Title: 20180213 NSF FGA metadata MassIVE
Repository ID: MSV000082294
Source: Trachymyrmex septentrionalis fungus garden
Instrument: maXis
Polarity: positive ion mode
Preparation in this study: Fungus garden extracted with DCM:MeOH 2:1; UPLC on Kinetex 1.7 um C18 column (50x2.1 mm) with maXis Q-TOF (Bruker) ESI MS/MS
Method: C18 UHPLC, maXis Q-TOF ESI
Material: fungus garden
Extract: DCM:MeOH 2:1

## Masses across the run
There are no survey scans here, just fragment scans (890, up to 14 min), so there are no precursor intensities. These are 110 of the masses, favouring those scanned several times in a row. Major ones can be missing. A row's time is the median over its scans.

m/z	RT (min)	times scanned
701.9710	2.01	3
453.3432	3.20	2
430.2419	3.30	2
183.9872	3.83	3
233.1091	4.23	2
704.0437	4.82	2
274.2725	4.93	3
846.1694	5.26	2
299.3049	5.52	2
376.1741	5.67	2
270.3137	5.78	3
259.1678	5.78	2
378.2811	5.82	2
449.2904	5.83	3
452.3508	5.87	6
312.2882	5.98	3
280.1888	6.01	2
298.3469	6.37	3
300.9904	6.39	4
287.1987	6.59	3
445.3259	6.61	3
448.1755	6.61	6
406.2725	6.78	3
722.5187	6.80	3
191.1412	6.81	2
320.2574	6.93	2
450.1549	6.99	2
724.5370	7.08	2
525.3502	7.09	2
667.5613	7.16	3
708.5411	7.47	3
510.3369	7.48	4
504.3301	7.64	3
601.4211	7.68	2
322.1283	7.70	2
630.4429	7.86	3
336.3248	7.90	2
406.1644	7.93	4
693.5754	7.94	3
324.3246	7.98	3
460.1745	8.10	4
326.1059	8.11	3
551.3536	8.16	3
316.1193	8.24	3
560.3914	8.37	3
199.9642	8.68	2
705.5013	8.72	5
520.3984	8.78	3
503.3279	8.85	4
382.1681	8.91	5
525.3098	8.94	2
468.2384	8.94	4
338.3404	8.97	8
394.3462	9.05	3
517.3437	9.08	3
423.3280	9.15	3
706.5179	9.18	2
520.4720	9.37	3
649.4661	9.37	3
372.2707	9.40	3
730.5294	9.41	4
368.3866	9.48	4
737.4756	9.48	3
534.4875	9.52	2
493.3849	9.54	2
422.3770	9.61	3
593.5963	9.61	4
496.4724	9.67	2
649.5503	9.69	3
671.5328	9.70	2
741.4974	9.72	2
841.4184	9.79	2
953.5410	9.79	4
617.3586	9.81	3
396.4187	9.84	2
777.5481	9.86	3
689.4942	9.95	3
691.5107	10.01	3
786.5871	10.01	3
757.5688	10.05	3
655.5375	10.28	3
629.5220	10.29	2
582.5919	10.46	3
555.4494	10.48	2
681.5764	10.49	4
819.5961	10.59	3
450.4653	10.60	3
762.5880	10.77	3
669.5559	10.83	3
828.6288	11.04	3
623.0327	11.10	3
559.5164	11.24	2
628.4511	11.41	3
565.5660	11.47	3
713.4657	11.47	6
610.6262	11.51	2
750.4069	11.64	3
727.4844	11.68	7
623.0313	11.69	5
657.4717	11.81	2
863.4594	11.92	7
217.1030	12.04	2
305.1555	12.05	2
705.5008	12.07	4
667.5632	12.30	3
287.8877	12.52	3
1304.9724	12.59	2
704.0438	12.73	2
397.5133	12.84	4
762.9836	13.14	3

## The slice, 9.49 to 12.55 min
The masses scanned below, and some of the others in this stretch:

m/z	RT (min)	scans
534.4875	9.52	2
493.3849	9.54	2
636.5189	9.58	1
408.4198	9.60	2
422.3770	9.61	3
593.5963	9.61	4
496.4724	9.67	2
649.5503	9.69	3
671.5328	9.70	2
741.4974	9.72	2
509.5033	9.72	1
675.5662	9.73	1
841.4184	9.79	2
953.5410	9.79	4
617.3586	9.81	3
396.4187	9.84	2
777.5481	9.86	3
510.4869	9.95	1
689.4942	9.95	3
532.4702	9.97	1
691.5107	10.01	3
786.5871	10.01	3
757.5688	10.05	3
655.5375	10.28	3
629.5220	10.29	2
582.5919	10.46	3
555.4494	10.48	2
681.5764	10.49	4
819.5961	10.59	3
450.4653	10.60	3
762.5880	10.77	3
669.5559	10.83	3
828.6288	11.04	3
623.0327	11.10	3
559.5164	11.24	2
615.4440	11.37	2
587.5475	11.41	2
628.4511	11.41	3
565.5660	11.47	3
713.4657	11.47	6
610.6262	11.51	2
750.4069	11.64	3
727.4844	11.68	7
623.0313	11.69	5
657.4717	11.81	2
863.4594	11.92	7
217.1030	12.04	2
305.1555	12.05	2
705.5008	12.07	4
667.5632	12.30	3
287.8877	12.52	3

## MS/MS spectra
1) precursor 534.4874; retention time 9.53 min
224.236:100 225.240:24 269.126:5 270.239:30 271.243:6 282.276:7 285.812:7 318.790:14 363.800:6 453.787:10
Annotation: Ion C34H64NO3+, likely [M+H]+ of C34H63NO3; structure open.
Peaks: 224.236: C15H30N+ | 282.276: C18H36NO+

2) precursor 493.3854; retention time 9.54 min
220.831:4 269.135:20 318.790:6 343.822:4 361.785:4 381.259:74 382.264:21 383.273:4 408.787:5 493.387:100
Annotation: Ion C28H54NaO5+, likely [M+Na]+ of C28H54O5; structure open. This scan alone may not settle the call.
Peaks: 381.259: C20H38NaO5+ (loss of C8H16) | 383.273: C20H40NaO5+ (loss of C8H14) | 493.387: C28H54NaO5+ (precursor)
Possible structures for C28H54O5 [M+Na]+ (probability): 2-ethylhexyl 6-[6-(2-ethylhexoxy)-6-oxohexoxy]hexanoate, CCCCC(CC)COC(=O)CCCCCOCCCCCC(=O)OCC(CC)CCCC, p=0.17 | none of these, p=0.83

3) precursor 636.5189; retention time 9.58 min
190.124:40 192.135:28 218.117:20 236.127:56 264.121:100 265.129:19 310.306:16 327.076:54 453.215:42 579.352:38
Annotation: Formula: undetermined. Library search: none.

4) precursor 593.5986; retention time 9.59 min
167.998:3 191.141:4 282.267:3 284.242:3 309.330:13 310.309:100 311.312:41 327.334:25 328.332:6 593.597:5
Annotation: Best ion formula, uncertain: C38H77N2O2+. This scan alone may not settle the call.
Peaks: 310.309: C20H40NO+ | 327.334: C20H43N2O+ | 593.597: C38H77N2O2+ (precursor)
Possible structures for C38H76N2O2 [M+H]+ (probability): CCCCCCCCCCCCCCCCCC(=O)NCCNC(=O)CCCCCCCCCCCCCCCCC, p=0.31 | CC(C)CCCCCCCCCCCCCCC(=O)NCCNC(=O)CCCCCCCCCCCCCCC(C)C, p=0.05 | none of these, p=0.64

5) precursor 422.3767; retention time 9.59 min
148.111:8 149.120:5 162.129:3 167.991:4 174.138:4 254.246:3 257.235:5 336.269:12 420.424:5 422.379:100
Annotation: Best ion formula, uncertain: C30H48N+. This scan alone may not settle the call.

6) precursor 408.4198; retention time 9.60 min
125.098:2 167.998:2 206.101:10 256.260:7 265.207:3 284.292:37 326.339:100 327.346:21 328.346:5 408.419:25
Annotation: Ion C27H54NO+, likely [M+H]+ of C27H53NO; structure open. Class: Fatty Acyls.
Peaks: 284.292: C18H38NO+ (loss of C9H16) | 326.339: C21H44NO+ (loss of C6H10) | 408.419: C27H54NO+ (precursor)

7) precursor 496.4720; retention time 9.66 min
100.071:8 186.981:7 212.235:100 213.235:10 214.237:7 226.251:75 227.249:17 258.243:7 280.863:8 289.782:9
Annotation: Best ion formula, uncertain: C31H62NO3+.
Peaks: 212.235: C14H30N+ | 226.251: C15H32N+ | 258.243: C15H32NO2+

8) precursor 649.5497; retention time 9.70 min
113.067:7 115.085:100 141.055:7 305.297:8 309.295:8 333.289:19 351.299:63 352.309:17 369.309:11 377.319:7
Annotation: Ion C39H73N2O5+, likely [M+H]+ of C39H72N2O5; structure open.
Peaks: 115.085: C5H11N2O+ | 141.055: C7H9O3+ | 333.289: C21H37N2O+ | 351.299: C21H39N2O2+ | 369.309: C21H41N2O3+
Possible structures for C39H72N2O5 [M+H]+ (probability): CCCCCC=CCC=CCCCCCCCC(=O)OC(CCCCCCCC)CCCCCCC(=O)NC(CCCN)C(=O)O, p=0.09 | CCCCCCC=CCCCCCCCCC(O)C(=O)OC(CCCCCCCCCCCCC)CC(=O)NC1CCCNC1=O, p=0.05 | none of these, p=0.86

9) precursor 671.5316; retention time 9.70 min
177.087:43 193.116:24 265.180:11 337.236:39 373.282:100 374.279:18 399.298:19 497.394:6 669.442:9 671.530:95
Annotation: Comes out with scan 8, and the two masses fit one molecule, C39H72N2O5, as [M+H]+ there and [M+Na]+ here. So this ion is probably C39H72N2NaO5+.
Peaks: 177.087: C6H13N2O4+ | 265.180: C16H25O3+ | 399.298: C23H40N2NaO2+ | 671.530: C39H72N2NaO5+ (precursor)

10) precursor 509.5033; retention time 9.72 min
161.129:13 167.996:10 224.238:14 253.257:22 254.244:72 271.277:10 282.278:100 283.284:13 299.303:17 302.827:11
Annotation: Ion C32H65N2O2+, likely [M+H]+ of C32H64N2O2; structure open. Class: Fatty Acyls. This scan alone may not settle the call.
Peaks: 161.129: C7H17N2O2+ | 224.238: C15H30N+ | 282.278: C18H36NO+ | 299.303: C18H39N2O+
Possible structures for C32H64N2O2 [M+H]+ (probability): N-[2-(tetradecanoylamino)ethyl]hexadecanamide, CCCCCCCCCCCCCCCC(=O)NCCNC(=O)CCCCCCCCCCCCC, p=0.45 | none of these, p=0.55

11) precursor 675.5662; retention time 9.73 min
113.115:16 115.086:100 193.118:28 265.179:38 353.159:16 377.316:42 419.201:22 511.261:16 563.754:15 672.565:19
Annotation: Low-mass fragments fit 115.086 C5H11N2O+. Formula: undetermined. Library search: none.

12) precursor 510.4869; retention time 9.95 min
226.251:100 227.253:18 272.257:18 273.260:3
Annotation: Likely 2-(hexadecanoylamino)hexadecanoic acid, CCCCCCCCCCCCCCCC(=O)NC(CCCCCCCCCCCCCC)C(=O)O or a close isomer (C32H63NO3, [M+H]+). Class: Carboxylic acids and derivatives.
Peaks: 226.251: C15H32N+ | 272.257: C16H34NO2+

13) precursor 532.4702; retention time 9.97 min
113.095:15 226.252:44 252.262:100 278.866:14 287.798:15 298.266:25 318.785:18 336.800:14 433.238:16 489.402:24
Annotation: Elutes with scan 12, and together they fit one molecule, C32H63NO3, as [M+H]+ there and [M+Na]+ here. The ion is then C32H63NNaO3+.

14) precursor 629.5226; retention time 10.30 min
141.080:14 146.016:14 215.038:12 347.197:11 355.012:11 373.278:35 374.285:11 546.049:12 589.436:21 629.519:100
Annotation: Best ion formula, uncertain: C37H70N2NaO4+. Another ion of the same compound would help confirm this.

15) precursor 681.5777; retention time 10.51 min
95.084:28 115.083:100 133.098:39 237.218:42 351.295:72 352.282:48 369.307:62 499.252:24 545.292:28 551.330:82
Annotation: Best ion formula, uncertain: C40H77N2O6+. This spectrum alone may not be enough to confirm it. Some main peaks are unassigned, so the spectrum may be mixed.

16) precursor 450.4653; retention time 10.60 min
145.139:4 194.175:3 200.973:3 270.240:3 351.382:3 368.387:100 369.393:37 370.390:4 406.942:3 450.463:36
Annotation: Ion C30H60NO+, likely [M+H]+ of C30H59NO; structure open. Class: Fatty Acyls.
Peaks: 368.387: C24H50NO+ (loss of C6H10) | 450.463: C30H60NO+ (precursor)

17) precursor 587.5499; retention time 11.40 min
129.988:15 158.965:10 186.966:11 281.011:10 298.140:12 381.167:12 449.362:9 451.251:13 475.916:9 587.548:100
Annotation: Composition C36H72N2NaO2+; not identified further. Another ion of the same compound would help confirm this.

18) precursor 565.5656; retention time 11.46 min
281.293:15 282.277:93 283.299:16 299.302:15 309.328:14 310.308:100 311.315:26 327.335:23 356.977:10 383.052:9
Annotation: Tentatively N-[2-(hexadecanoylamino)ethyl]octadecanamide, CCCCCCCCCCCCCCCCCC(=O)NCCNC(=O)CCCCCCCCCCCCCCC or a related isomer (C36H72N2O2, [M+H]+).
Peaks: 281.293: C18H37N2+ | 282.277: C18H36NO+ | 283.299: C19H39O+ | 309.328: C20H41N2+ | 310.308: C20H40NO+ | 327.335: C20H43N2O+

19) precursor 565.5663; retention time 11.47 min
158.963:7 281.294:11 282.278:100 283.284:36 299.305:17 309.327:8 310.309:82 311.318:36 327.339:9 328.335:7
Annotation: Likely N-[2-(hexadecanoylamino)ethyl]octadecanamide, CCCCCCCCCCCCCCCCCC(=O)NCCNC(=O)CCCCCCCCCCCCCCC or a close isomer (C36H72N2O2, [M+H]+).
Peaks: 281.294: C18H37N2+ | 282.278: C18H36NO+ | 299.305: C18H39N2O+ | 309.327: C20H41N2+ | 310.309: C20H40NO+

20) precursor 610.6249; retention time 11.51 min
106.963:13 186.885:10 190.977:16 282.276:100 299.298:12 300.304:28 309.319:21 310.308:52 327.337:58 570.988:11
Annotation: Tentative formulas, best first: C38H80N3O2+ 0.13. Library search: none.

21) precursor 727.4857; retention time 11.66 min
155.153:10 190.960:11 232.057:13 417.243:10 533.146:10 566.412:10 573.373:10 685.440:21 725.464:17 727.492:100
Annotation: Best ion formula, uncertain: C38H73NaO9P+. Another ion of the same compound would help confirm this.

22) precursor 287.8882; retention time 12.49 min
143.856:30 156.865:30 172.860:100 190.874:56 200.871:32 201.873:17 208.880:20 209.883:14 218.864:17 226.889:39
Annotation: Best ion formula, uncertain: C5H4BrN3NaOS2+. This scan alone may not settle the call.

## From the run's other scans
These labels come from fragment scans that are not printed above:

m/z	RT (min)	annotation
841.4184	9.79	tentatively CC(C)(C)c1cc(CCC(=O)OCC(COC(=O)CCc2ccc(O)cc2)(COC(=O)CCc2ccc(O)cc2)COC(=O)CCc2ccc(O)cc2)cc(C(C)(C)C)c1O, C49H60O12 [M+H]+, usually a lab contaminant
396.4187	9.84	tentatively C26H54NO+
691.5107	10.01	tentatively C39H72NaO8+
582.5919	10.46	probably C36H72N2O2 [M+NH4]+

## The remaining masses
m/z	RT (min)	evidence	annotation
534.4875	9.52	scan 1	probably C34H63NO3 [M+H]+
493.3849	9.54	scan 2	probably C28H54O5 [M+Na]+
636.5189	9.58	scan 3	unassigned
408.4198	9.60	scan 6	probably C27H53NO [M+H]+
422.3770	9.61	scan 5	tentatively C30H48N+
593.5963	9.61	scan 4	tentatively C38H77N2O2+
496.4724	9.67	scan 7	tentatively C31H62NO3+
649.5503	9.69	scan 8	probably C39H72N2O5 [M+H]+
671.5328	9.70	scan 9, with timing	probably [M+Na]+ of the molecule that gives 649.5503 (C39H72N2O5)
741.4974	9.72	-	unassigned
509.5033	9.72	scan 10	probably C32H64N2O2 [M+H]+
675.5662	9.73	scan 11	unassigned
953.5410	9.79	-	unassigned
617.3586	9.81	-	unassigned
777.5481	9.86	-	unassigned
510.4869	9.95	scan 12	likely 2-(hexadecanoylamino)hexadecanoic acid or an isomer, C32H63NO3 [M+H]+
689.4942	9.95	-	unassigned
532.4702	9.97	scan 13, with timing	probably [M+Na]+ of the molecule that gives 510.4869 (likely 2-(hexadecanoylamino)hexadecanoic acid or an isomer)
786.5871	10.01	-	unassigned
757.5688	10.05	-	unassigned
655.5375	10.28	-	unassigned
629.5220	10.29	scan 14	tentatively C37H70N2NaO4+
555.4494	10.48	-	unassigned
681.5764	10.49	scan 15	tentatively C40H77N2O6+ (the spectrum may be mixed)
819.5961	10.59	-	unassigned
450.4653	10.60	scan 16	probably C30H59NO [M+H]+
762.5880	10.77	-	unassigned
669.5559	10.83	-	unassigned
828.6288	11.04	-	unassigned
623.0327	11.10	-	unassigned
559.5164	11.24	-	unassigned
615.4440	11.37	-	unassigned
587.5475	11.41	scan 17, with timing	probably [M+Na]+ of the molecule that gives 565.5660 (likely N-[2-(hexadecanoylamino)ethyl]octadecanamide or an isomer), usually a lab contaminant
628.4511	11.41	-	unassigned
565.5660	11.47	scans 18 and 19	likely N-[2-(hexadecanoylamino)ethyl]octadecanamide or an isomer, C36H72N2O2 [M+H]+, usually a lab contaminant
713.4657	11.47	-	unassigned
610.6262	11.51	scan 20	unassigned
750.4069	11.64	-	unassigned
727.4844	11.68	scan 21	tentatively C38H73NaO9P+
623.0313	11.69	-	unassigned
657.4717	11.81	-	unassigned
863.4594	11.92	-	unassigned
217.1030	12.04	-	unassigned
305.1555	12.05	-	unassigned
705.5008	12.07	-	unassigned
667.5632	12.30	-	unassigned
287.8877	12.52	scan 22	tentatively C5H4BrN3NaOS2+

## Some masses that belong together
- At 9.69 min, 2 masses probably come from one molecule, C39H72N2O5: 649.5503 [M+H]+ and 671.5328 [M+Na]+.
- At 9.95 min, 2 masses probably come from one molecule, likely 2-(hexadecanoylamino)hexadecanoic acid or an isomer (C32H63NO3): 510.4869 [M+H]+ and 532.4702 [M+Na]+.
- At 11.47 min, 2 masses probably come from one molecule, likely N-[2-(hexadecanoylamino)ethyl]octadecanamide or an isomer (C36H72N2O2), usually a lab contaminant: 565.5660 [M+H]+ and 587.5475 [M+Na]+.